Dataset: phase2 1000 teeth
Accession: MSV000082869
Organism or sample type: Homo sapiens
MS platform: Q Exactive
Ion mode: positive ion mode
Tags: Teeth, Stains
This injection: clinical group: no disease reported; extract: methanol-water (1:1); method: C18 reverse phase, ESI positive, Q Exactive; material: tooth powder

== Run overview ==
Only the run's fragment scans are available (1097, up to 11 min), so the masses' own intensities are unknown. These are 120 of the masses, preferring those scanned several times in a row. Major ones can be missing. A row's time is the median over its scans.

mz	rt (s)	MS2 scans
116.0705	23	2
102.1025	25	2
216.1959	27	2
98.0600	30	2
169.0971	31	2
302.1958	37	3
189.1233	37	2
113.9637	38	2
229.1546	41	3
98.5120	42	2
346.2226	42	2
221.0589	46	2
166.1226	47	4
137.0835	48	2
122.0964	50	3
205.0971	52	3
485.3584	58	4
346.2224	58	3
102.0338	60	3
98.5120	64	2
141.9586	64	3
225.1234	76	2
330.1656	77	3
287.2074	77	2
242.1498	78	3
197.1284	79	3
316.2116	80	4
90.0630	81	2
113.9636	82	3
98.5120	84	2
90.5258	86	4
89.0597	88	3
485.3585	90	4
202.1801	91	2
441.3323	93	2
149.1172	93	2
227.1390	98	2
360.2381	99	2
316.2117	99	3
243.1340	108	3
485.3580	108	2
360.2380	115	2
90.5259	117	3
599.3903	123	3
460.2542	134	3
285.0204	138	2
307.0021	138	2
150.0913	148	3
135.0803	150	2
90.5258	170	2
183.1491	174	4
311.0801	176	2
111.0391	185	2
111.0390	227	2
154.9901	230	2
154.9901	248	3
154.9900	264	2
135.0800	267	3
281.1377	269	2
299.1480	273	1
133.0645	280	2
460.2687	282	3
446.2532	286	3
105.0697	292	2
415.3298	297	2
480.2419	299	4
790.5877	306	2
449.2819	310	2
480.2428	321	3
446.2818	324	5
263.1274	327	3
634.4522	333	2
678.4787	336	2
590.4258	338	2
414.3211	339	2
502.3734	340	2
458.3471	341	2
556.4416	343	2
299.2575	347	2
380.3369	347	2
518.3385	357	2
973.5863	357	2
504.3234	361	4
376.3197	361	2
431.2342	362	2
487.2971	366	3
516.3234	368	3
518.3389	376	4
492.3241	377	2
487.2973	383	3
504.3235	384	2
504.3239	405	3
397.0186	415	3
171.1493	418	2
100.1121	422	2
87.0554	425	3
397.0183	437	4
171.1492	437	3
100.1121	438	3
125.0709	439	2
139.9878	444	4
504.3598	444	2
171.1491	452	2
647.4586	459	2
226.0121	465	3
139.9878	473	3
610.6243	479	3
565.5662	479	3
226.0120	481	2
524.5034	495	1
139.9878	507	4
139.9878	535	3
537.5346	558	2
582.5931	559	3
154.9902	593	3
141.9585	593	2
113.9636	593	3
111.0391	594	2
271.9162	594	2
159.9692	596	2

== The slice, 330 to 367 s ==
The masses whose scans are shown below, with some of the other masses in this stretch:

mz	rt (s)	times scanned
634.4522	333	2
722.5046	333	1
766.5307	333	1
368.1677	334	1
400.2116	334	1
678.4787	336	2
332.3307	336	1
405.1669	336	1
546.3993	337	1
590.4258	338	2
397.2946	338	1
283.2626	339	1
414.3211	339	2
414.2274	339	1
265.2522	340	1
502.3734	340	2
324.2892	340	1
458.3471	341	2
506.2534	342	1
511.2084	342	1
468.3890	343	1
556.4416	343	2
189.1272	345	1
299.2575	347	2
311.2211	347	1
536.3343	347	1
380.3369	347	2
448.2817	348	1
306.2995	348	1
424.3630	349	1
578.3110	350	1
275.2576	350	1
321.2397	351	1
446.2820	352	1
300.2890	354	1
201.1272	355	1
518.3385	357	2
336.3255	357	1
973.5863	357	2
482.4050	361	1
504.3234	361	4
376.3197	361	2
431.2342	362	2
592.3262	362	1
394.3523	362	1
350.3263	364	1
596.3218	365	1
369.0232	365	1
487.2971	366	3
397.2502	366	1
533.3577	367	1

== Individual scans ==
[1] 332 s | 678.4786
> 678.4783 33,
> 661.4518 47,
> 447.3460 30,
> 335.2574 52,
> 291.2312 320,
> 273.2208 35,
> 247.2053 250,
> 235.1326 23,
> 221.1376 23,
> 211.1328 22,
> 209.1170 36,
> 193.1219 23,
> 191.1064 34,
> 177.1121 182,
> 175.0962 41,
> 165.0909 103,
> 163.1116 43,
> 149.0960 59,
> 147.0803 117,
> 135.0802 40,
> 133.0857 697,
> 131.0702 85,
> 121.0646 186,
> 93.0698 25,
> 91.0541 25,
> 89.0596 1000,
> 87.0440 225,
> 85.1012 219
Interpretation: Tentatively CCCCCCCCCc1ccc(OCCOCCOCCOCCOCCOCCOCCOCCOCCOCCO)cc1 or a related isomer (C35H64O11, [M+NH4]+). Class: Phenol ethers.
Fragment ions: 85.1012 C6H13+; 87.0440 C4H7O2+; 89.0596 C4H9O2+; 121.0646 C8H9O+; 131.0702 C6H11O3+; 133.0857 C6H13O3+; 147.0803 C10H11O+; 149.0960 C10H13O+; 163.1116 C11H15O+; 165.0909 C10H13O2+; 175.0962 C8H15O4+; 177.1121 C8H17O4+; 247.2053 C17H27O+; 291.2312 C19H31O2+; 335.2574 C21H35O3+; 661.4518 C35H65O11+; 678.4783 precursor
Chance of each structure for C35H64O11 [M+NH4]+: CCCCCCCCCc1ccc(OCCOCCOCCOCCOCCOCCOCCOCCOCCOCCO)cc1 0.18; CCCCCCC(C)(C)c1ccc(OCCOCCOCCOCCOCCOCCOCCOCCOCCOCCO)cc1 0.14; CC(C)CC(C)CC(C)c1ccc(OCCOCCOCCOCCOCCOCCOCCOCCOCCOCCO)cc1 0.06; other 0.62

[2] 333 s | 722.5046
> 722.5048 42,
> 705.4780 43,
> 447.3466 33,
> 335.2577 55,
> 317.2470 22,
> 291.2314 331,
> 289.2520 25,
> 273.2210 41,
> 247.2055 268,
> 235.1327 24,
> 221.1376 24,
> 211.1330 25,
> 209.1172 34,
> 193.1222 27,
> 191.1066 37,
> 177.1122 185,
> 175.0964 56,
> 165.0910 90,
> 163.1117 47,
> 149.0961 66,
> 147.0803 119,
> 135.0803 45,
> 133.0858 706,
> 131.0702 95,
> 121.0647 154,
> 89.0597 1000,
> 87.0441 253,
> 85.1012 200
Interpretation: Tentatively CCCCCCCCCc1ccc(OCCOCCOCCOCCOCCOCCOCCOCCOCCOCCOCCO)cc1 or a related isomer (C37H68O12, [M+NH4]+). Class: Phenol ethers.
Fragment ions: 85.1012 C6H13+; 87.0441 C4H7O2+; 89.0597 C4H9O2+; 121.0647 C8H9O+; 131.0702 C6H11O3+; 133.0858 C6H13O3+; 135.0803 C9H11O+; 147.0803 C10H11O+; 149.0961 C10H13O+; 163.1117 C11H15O+; 165.0910 C10H13O2+; 175.0964 C8H15O4+; 177.1122 C8H17O4+; 247.2055 C17H27O+; 273.2210 C19H29O+; 291.2314 C19H31O2+; 335.2577 C21H35O3+; 705.4780 C37H69O12+; 722.5048 precursor
Chance of each structure for C37H68O12 [M+NH4]+: CCCCCCCCCc1ccc(OCCOCCOCCOCCOCCOCCOCCOCCOCCOCCOCCO)cc1 0.34; CCCCCCC(C)(C)c1ccc(OCCOCCOCCOCCOCCOCCOCCOCCOCCOCCOCCO)cc1 0.09; CCC(C)CCC(CC)c1ccc(OCCOCCOCCOCCOCCOCCOCCOCCOCCOCCOCCO)cc1 0.04; other 0.53

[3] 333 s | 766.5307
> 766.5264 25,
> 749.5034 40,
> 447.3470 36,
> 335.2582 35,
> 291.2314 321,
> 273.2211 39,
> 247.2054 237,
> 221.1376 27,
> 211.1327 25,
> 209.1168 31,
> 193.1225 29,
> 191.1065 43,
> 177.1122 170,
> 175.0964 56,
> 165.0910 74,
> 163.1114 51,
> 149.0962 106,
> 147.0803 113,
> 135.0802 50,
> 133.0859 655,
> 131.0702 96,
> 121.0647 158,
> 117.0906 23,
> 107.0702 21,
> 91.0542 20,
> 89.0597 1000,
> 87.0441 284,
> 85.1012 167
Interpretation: Tentatively CCCCCCCCCc1ccc(OCCOCCOCCOCCOCCOCCOCCOCCOCCOCCOCCOCCO)cc1 or a related isomer (C39H72O13, [M+NH4]+).
Fragment ions: 85.1012 C6H13+; 87.0441 C4H7O2+; 89.0597 C4H9O2+; 121.0647 C8H9O+; 131.0702 C6H11O3+; 133.0859 C6H13O3+; 135.0802 C9H11O+; 147.0803 C10H11O+; 149.0962 C10H13O+; 163.1114 C11H15O+; 165.0910 C10H13O2+; 175.0964 C8H15O4+; 177.1122 C8H17O4+; 191.1065 C12H15O2+; 247.2054 C17H27O+; 291.2314 C19H31O2+; 749.5034 C39H73O13+; 766.5264 precursor
Chance of each structure for C39H72O13 [M+NH4]+: CCCCCCCCCc1ccc(OCCOCCOCCOCCOCCOCCOCCOCCOCCOCCOCCOCCO)cc1 0.33; CCCCCCC(C)(C)c1ccc(OCCOCCOCCOCCOCCOCCOCCOCCOCCOCCOCCOCCO)cc1 0.04; other 0.63

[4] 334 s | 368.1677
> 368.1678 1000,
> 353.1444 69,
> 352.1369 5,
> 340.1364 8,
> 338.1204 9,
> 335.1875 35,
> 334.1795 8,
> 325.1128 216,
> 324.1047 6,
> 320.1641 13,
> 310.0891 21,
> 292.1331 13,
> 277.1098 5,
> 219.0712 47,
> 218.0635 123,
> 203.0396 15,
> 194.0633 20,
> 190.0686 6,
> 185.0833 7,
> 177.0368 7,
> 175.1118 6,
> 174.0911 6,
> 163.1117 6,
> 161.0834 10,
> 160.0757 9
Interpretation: Ion C22H26NO2S+, likely [M+H]+ of C22H25NO2S; structure open.
Fragment ions: 160.0757 C10H10NO+; 194.0633 C10H12NOS+; 218.0635 C12H12NOS+; 219.0712 C12H13NOS+•; 292.1331 C19H18NO2+; 310.0891 C18H16NO2S+; 320.1641 C21H22NO2+; 325.1128 C19H19NO2S+•; 335.1875 C22H25NO2+•; 338.1204 C20H20NO2S+; 353.1444 C21H23NO2S+•; 368.1678 precursor

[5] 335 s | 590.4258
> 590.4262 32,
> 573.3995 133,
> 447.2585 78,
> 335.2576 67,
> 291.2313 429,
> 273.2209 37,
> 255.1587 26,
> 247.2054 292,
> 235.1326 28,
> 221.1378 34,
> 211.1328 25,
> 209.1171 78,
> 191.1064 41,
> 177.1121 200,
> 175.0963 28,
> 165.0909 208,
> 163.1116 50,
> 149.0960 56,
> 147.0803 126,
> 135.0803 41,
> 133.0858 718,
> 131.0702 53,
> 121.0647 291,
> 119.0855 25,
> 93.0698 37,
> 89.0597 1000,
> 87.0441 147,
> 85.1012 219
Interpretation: Tentatively CCCCCCCCCc1ccc(OCCOCCOCCOCCOCCOCCOCCOCCO)cc1 or a related isomer (C31H56O9, [M+NH4]+). Class: Phenol ethers.
Fragment ions: 85.1012 C6H13+; 87.0441 C4H7O2+; 121.0647 C8H9O+; 131.0702 C6H11O3+; 135.0803 C9H11O+; 147.0803 C10H11O+; 149.0960 C10H13O+; 163.1116 C11H15O+; 165.0909 C10H13O2+; 191.1064 C12H15O2+; 209.1171 C12H17O3+; 247.2054 C17H27O+; 291.2313 C19H31O2+; 447.2585 C22H39O9+; 573.3995 C31H57O9+; 590.4262 precursor
Chance of each structure for C31H56O9 [M+NH4]+: CCCCCCCCCc1ccc(OCCOCCOCCOCCOCCOCCOCCOCCO)cc1 0.30; CCCCCCC(C)(C)c1ccc(OCCOCCOCCOCCOCCOCCOCCOCCO)cc1 0.20; other 0.50

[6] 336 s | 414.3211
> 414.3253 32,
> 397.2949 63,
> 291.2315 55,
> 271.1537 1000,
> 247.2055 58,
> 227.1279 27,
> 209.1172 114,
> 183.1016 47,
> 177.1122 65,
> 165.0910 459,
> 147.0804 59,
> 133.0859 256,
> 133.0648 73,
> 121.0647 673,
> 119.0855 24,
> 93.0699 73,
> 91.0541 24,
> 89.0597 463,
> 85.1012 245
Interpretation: Ion C23H44NO5+, likely [M+NH4]+ of C23H40O5; structure open.
Fragment ions: 85.1012 C6H13+; 93.0699 C7H9+; 121.0647 C8H9O+; 133.0648 C9H9O+; 147.0804 C10H11O+; 165.0910 C10H13O2+; 183.1016 C10H15O3+; 209.1172 C12H17O3+; 271.1537 C14H23O5+; 397.2949 C23H41O5+; 414.3253 precursor

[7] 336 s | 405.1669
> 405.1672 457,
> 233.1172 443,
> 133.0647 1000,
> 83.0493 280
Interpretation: Ion formula probably C23H26NaO5+. A better scan would help confirm this.
Fragment ions: 83.0493 C5H7O+; 133.0647 C9H9O+; 233.1172 C14H17O3+; 405.1672 precursor
Chance of each structure for C23H26O5 [M+Na]+: COc1ccc(C2CC(=O)c3c(OC)cc(OC)c(CC=C(C)C)c3O2)cc1 0.13; other 0.87

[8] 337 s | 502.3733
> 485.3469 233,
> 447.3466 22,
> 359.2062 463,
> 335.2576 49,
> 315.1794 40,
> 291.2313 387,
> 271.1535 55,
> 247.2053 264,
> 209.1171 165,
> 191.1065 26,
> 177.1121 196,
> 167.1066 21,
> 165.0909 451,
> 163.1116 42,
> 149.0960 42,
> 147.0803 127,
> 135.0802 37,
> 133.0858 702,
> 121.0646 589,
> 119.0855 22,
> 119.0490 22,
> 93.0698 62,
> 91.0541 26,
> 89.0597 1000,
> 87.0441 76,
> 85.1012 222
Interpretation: Ion C27H52NO7+, likely [M+NH4]+ of C27H48O7; structure open. Class: Benzene and substituted derivatives.
Fragment ions: 85.1012 C6H13+; 87.0441 C4H7O2+; 93.0698 C7H9+; 121.0646 C8H9O+; 147.0803 C10H11O+; 149.0960 C10H13O+; 163.1116 C11H15O+; 165.0909 C10H13O2+; 209.1171 C12H17O3+; 247.2053 C17H27O+; 271.1535 C14H23O5+; 359.2062 C18H31O7+; 485.3469 C27H49O7+
Chance of each structure for C27H48O7 [M+NH4]+: CCCCCCC(C)(C)c1ccc(OCCOCCOCCOCCOCCOCCO)cc1 0.21; CCCCCCCCCc1ccc(OCCOCCOCCOCCOCCOCCO)cc1 0.14; other 0.65

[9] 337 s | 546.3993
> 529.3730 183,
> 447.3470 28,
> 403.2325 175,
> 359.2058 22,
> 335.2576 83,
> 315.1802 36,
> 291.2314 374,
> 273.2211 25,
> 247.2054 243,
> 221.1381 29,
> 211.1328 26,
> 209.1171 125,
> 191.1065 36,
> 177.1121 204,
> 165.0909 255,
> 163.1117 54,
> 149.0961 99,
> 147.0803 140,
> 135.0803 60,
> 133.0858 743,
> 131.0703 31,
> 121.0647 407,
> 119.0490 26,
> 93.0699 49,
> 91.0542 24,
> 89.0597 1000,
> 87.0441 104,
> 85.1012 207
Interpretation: Tentatively CCCCCCCCCc1ccc(OCCOCCOCCOCCOCCOCCOCCO)cc1 or a related isomer (C29H52O8, [M+NH4]+). Class: Benzene and substituted derivatives.
Fragment ions: 85.1012 C6H13+; 87.0441 C4H7O2+; 93.0699 C7H9+; 121.0647 C8H9O+; 135.0803 C9H11O+; 147.0803 C10H11O+; 149.0961 C10H13O+; 163.1117 C11H15O+; 165.0909 C10H13O2+; 209.1171 C12H17O3+; 247.2054 C17H27O+; 291.2314 C19H31O2+; 403.2325 C20H35O8+; 529.3730 C29H53O8+
Chance of each structure for C29H52O8 [M+NH4]+: CCCCCCCCCc1ccc(OCCOCCOCCOCCOCCOCCOCCO)cc1 0.22; CCCCCCC(C)(C)c1ccc(OCCOCCOCCOCCOCCOCCOCCO)cc1 0.18; other 0.60

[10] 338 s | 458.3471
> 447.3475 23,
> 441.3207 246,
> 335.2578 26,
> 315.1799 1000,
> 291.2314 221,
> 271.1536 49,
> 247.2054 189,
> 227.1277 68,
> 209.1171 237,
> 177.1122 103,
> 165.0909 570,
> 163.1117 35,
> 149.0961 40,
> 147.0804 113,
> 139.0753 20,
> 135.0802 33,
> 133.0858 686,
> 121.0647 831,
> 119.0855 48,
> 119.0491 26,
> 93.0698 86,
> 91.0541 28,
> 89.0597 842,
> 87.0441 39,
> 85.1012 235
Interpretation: Ion C25H48NO6+, likely [M+NH4]+ of C25H44O6; structure open. Class: Benzene and substituted derivatives.
Fragment ions: 85.1012 C6H13+; 93.0698 C7H9+; 119.0855 C9H11+; 121.0647 C8H9O+; 147.0804 C10H11O+; 149.0961 C10H13O+; 165.0909 C10H13O2+; 209.1171 C12H17O3+; 227.1277 C12H19O4+; 247.2054 C17H27O+; 271.1536 C14H23O5+; 315.1799 C16H27O6+; 441.3207 C25H45O6+
Chance of each structure for C25H44O6 [M+NH4]+: CCCCCCC(C)(C)c1ccc(OCCOCCOCCOCCOCCO)cc1 0.28; CCCCCCCCCc1ccc(OCCOCCOCCOCCOCCO)cc1 0.14; other 0.58

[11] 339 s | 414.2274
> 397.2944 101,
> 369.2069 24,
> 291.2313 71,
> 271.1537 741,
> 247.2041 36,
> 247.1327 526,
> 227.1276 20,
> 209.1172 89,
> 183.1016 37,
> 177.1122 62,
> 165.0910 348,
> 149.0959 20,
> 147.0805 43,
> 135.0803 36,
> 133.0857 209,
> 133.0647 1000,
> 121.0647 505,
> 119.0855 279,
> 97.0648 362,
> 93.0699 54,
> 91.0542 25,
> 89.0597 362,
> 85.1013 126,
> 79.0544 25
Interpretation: Ion C24H32NO5+, likely [M+NH4]+ of C24H28O5; structure open. Class: Benzene and substituted derivatives.
Fragment ions: 85.1013 C6H13+; 93.0699 C7H9+; 97.0648 C6H9O+; 119.0855 C9H11+; 121.0647 C8H9O+; 133.0647 C9H9O+; 147.0805 C10H11O+; 165.0910 C10H13O2+; 209.1172 C12H17O3+; 247.1327 C15H19O3+; 271.1537 C14H23O5+

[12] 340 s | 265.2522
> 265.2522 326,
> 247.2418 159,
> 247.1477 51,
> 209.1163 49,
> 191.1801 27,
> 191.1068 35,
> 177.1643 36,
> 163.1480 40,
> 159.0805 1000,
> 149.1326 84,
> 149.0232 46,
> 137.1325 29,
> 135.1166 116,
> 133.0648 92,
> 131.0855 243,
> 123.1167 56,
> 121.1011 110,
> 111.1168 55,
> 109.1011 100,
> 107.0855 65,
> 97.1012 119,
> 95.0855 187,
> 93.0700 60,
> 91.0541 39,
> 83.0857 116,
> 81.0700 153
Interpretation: Ion formula C18H33O+; adduct and structure open.

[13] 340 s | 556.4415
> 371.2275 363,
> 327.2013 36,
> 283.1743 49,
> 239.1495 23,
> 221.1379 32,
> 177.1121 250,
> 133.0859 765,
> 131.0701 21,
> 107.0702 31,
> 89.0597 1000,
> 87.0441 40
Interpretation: Likely Octaethylene glycol monododecyl ether, CCCCCCCCCCCCOCCOCCOCCOCCOCCOCCOCCOCCO or a close isomer (C28H58O9, [M+NH4]+). Class: Organooxygen compounds.
Fragment ions: 89.0597 C4H9O2+; 133.0859 C6H13O3+; 177.1121 C8H17O4+; 283.1743 C12H27O7+; 371.2275 C16H35O9+

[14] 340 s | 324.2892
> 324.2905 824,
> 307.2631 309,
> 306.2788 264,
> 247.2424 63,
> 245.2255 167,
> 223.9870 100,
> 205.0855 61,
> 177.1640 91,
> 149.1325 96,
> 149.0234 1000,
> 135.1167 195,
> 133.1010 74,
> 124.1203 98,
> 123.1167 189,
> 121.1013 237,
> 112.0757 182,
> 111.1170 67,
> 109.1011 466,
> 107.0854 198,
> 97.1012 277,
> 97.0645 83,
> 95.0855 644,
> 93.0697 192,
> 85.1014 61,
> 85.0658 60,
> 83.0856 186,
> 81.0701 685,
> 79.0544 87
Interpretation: Ion formula C20H38NO2+; adduct and structure open.
Fragment ions: 79.0544 C6H7+; 81.0701 C6H9+; 83.0856 C6H11+; 85.1014 C6H13+; 93.0697 C7H9+; 95.0855 C7H11+; 97.0645 C6H9O+; 97.1012 C7H13+; 107.0854 C8H11+; 109.1011 C8H13+; 111.1170 C8H15+; 112.0757 C6H10NO+; 121.1013 C9H13+; 123.1167 C9H15+; 133.1010 C10H13+; 135.1167 C10H15+; 149.1325 C11H17+; 177.1640 C13H21+; 245.2255 C18H29+; 247.2424 C18H31+; 306.2788 C20H36NO+; 307.2631 C20H35O2+; 324.2905 precursor

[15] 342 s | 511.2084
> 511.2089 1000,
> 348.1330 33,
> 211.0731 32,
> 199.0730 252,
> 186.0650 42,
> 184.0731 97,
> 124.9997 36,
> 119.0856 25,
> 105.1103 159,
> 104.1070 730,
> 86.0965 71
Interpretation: Ion formula C30H32NaO6+; adduct and structure open. Another ion of the same compound would help confirm this.

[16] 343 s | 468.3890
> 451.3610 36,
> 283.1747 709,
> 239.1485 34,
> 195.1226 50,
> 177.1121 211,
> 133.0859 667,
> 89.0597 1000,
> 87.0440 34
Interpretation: Ion C24H54NO7+, likely [M+NH4]+ of C24H50O7; structure open. Class: Organooxygen compounds.
Fragment ions: 195.1226 C8H19O5+; 283.1747 C12H27O7+
Chance of each structure for C24H50O7 [M+NH4]+: Hexaethylene glycol monododecyl ether, CCCCCCCCCCCCOCCOCCOCCOCCOCCOCCO 0.38; CCCCCCCCCCC(C)OCCOCCOCCOCCOCCOCCO (in silico) 0.05; other 0.57

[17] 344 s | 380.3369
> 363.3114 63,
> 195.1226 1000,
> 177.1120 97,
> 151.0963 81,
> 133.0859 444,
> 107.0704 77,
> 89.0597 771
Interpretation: Tentatively 3,6,9,12-Tetraoxatetracosan-1-ol, CCCCCCCCCCCCOCCOCCOCCOCCO or a related isomer (C20H42O5, [M+NH4]+). Class: Organooxygen compounds.
Fragment ions: 107.0704 C4H11O3+; 151.0963 C6H15O4+; 195.1226 C8H19O5+; 363.3114 C20H43O5+

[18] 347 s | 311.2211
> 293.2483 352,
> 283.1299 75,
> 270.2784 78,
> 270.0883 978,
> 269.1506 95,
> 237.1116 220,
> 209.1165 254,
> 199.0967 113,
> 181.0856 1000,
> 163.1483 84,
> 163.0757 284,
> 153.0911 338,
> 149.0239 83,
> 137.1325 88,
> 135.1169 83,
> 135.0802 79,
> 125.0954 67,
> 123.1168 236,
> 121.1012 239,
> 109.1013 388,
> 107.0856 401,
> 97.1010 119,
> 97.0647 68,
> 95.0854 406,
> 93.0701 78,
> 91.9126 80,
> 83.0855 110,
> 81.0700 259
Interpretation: Ion C18H31O4+, likely [M+H]+ of C18H30O4; structure open.
Fragment ions: 81.0700 C6H9+; 83.0855 C6H11+; 93.0701 C7H9+; 95.0854 C7H11+; 97.0647 C6H9O+; 97.1010 C7H13+; 107.0856 C8H11+; 109.1013 C8H13+; 121.1012 C9H13+; 123.1168 C9H15+; 125.0954 C8H13O+; 135.0802 C9H11O+; 135.1169 C10H15+; 137.1325 C10H17+; 153.0911 C9H13O2+; 163.0757 C10H11O2+; 163.1483 C12H19+; 181.0856 C10H13O3+; 199.0967 C10H15O4+; 209.1165 C12H17O3+
Chance of each structure for C18H30O4 [M+H]+: CC(C)COC(=O)C1C(C)C=CC(C)C1C(=O)OCC(C)C 0.07; CC(C(=O)OCC(C)C)=C(C(=O)OCC(C)C)C1CCCC1 0.05; CC1=CCC(C(=O)OCC(C)C)C(C(=O)OCC(C)C)C1C 0.03; other 0.85

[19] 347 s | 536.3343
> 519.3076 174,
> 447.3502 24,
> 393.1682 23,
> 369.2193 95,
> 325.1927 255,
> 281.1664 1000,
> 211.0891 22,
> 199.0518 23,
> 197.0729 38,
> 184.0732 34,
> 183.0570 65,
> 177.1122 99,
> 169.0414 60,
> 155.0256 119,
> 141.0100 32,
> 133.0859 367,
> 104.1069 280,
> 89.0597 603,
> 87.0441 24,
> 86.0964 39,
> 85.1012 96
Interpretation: Losses from the precursor: NH3 to 519.3076. Fragments with one fitting formula: 133.0859 C6H13O3+, 104.1069 C5H14NO+, 89.0597 C4H9O2+, 85.1012 C6H13+. Commonly read as 133.0859 (polyethylene glycol unit), 104.1069 (choline), 89.0597 (polyethylene glycol unit), though other structures fit.

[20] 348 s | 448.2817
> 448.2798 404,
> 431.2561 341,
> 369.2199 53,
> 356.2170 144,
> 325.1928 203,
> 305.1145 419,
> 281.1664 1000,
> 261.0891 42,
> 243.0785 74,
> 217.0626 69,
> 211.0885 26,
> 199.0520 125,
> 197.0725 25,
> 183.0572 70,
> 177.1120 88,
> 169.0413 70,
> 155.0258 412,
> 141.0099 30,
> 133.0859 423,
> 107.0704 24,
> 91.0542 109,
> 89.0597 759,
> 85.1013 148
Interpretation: Ion C23H43ClNO5+, likely [M+NH4]+ of C23H39ClO5; structure open.
Fragment ions: 85.1013 C6H13+; 91.0542 C7H7+; 155.0258 C8H8ClO+; 169.0413 C9H10ClO+; 183.0572 C10H12ClO+; 199.0520 C10H12ClO2+; 217.0626 C10H14ClO3+; 243.0785 C12H16ClO3+; 261.0891 C12H18ClO4+; 305.1145 C14H22ClO5+; 369.2199 C21H34ClO3+; 431.2561 C23H40ClO5+; 448.2798 precursor

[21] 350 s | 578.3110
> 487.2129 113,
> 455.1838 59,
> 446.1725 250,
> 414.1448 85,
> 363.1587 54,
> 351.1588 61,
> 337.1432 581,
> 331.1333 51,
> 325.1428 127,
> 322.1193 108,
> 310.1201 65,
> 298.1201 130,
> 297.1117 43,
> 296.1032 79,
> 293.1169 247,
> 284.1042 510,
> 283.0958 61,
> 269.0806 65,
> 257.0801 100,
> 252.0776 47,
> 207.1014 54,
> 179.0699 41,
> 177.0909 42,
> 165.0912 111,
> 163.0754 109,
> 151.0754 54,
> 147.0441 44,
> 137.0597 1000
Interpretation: Formula candidates: C34H44NO7+, score 0.67. Assuming C34H44NO7+: assigned ions: 363.1587 C23H23O4+, 351.1588 C22H23O4+, 337.1432 C21H21O4+, 331.1333 C22H19O3+, 325.1428 C20H21O4+, 297.1117 C18H17O4+, 293.1169 C19H17O3+, 283.0958 C17H15O4+, 269.0806 C16H13O4+, 257.0801 C15H13O4+, 207.1014 C12H15O3+, 179.0699 C10H11O3+, 177.0909 C11H13O2+, 165.0912 C10H13O2+, 163.0754 C10H11O2+, 151.0754 C9H11O2+, 147.0441 C9H7O2+, 137.0597 C8H9O2+.

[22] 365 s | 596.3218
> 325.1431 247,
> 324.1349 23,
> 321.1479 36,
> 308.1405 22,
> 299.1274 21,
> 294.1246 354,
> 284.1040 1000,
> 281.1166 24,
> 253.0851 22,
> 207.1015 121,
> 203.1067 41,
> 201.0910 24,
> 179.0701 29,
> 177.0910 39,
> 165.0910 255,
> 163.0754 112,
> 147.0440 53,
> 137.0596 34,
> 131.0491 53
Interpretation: Formula candidates: C34H46NO8+, score 0.70. Assuming C34H46NO8+: peaks explained: 325.1431 C20H21O4+, 207.1015 C12H15O3+, 203.1067 C13H15O2+, 165.0910 C10H13O2+, 163.0754 C10H11O2+, 147.0440 C9H7O2+, 131.0491 C9H7O+.

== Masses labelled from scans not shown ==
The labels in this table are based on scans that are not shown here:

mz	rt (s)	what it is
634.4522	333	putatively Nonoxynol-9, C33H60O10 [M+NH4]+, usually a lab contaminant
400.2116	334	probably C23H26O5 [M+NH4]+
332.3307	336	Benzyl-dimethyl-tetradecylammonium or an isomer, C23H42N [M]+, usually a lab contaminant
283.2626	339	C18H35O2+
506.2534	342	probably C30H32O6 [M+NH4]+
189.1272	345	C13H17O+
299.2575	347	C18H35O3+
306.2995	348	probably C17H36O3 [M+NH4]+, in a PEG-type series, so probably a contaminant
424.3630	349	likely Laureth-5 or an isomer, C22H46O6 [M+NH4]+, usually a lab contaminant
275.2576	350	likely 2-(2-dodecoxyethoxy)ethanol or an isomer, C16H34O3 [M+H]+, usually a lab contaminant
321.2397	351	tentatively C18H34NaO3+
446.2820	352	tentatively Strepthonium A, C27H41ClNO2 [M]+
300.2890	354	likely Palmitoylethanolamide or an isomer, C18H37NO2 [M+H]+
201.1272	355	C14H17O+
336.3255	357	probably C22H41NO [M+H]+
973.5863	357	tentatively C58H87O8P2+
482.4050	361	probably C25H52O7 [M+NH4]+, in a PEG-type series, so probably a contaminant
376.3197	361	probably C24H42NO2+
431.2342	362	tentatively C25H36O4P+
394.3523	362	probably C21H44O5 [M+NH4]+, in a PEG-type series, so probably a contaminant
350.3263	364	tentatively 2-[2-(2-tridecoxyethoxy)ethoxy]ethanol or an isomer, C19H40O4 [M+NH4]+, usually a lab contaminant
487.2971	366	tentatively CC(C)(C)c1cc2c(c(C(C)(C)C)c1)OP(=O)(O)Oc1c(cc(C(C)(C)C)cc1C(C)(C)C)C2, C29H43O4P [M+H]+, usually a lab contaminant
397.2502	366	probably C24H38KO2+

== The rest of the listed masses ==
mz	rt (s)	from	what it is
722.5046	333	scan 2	tentatively CCCCCCCCCc1ccc(OCCOCCOCCOCCOCCOCCOCCOCCOCCOCCOCCO)cc1 or an isomer, C37H68O12 [M+NH4]+, usually a lab contaminant
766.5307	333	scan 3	tentatively CCCCCCCCCc1ccc(OCCOCCOCCOCCOCCOCCOCCOCCOCCOCCOCCOCCO)cc1 or an isomer, C39H72O13 [M+NH4]+, usually a lab contaminant
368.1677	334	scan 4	probably C22H25NO2S [M+H]+
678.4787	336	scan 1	tentatively CCCCCCCCCc1ccc(OCCOCCOCCOCCOCCOCCOCCOCCOCCOCCO)cc1 or an isomer, C35H64O11 [M+NH4]+, usually a lab contaminant
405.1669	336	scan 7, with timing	probably [M+Na]+ of the molecule that gives 400.2116 (C23H26O5)
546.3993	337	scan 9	tentatively CCCCCCCCCc1ccc(OCCOCCOCCOCCOCCOCCOCCO)cc1 or an isomer, C29H52O8 [M+NH4]+, usually a lab contaminant
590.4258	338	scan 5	tentatively CCCCCCCCCc1ccc(OCCOCCOCCOCCOCCOCCOCCOCCO)cc1 or an isomer, C31H56O9 [M+NH4]+, usually a lab contaminant
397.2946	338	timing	probably [M+H]+ of the molecule that gives 414.3211 (C23H40O5), in a PEG-type series, so probably a contaminant
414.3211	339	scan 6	probably C23H40O5 [M+NH4]+, in a PEG-type series, so probably a contaminant
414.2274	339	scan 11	probably C24H28O5 [M+NH4]+
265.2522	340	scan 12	probably C18H33O+
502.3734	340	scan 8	probably C27H48O7 [M+NH4]+, in a PEG-type series, so probably a contaminant
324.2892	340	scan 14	C20H38NO2+
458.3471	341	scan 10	probably C25H44O6 [M+NH4]+, in a PEG-type series, so probably a contaminant
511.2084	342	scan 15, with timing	probably [M+Na]+ of the molecule that gives 506.2534 (C30H32O6)
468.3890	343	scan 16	probably C24H50O7 [M+NH4]+, in a PEG-type series, so probably a contaminant
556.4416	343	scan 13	likely Octaethylene glycol monododecyl ether or an isomer, C28H58O9 [M+NH4]+, usually a lab contaminant
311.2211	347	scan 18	probably C18H30O4 [M+H]+
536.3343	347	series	probably a PEG-type polymer or detergent, in a series with steps of C2H4O
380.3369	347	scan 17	tentatively 3,6,9,12-Tetraoxatetracosan-1-ol or an isomer, C20H42O5 [M+NH4]+, usually a lab contaminant
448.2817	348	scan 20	probably C23H39ClO5 [M+NH4]+, in a PEG-type series, so probably a contaminant
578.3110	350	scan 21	unlabelled
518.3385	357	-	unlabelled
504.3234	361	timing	probably [M+NH4]+ of the molecule that gives 487.2971 (C29H43O4P), usually a lab contaminant
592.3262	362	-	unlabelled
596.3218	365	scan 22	unlabelled
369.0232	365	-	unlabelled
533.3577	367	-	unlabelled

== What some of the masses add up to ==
- At 334 s, 2 masses probably come from one molecule, C23H26O5: 400.2116 [M+NH4]+ and 405.1669 [M+Na]+.
- At 339 s, 2 masses probably come from one molecule, C23H40O5, in a PEG-type series, so probably a contaminant: 414.3211 [M+NH4]+ and 397.2946 [M+H]+.
- At 342 s, 2 masses probably come from one molecule, C30H32O6: 506.2534 [M+NH4]+ and 511.2084 [M+Na]+.
- At 366 s, 2 masses probably come from one molecule, tentatively CC(C)(C)c1cc2c(c(C(C)(C)C)c1)OP(=O)(O)Oc1c(cc(C(C)(C)C)cc1C(C)(C)C)C2 (C29H43O4P), usually a lab contaminant: 487.2971 [M+H]+ and 504.3234 [M+NH4]+.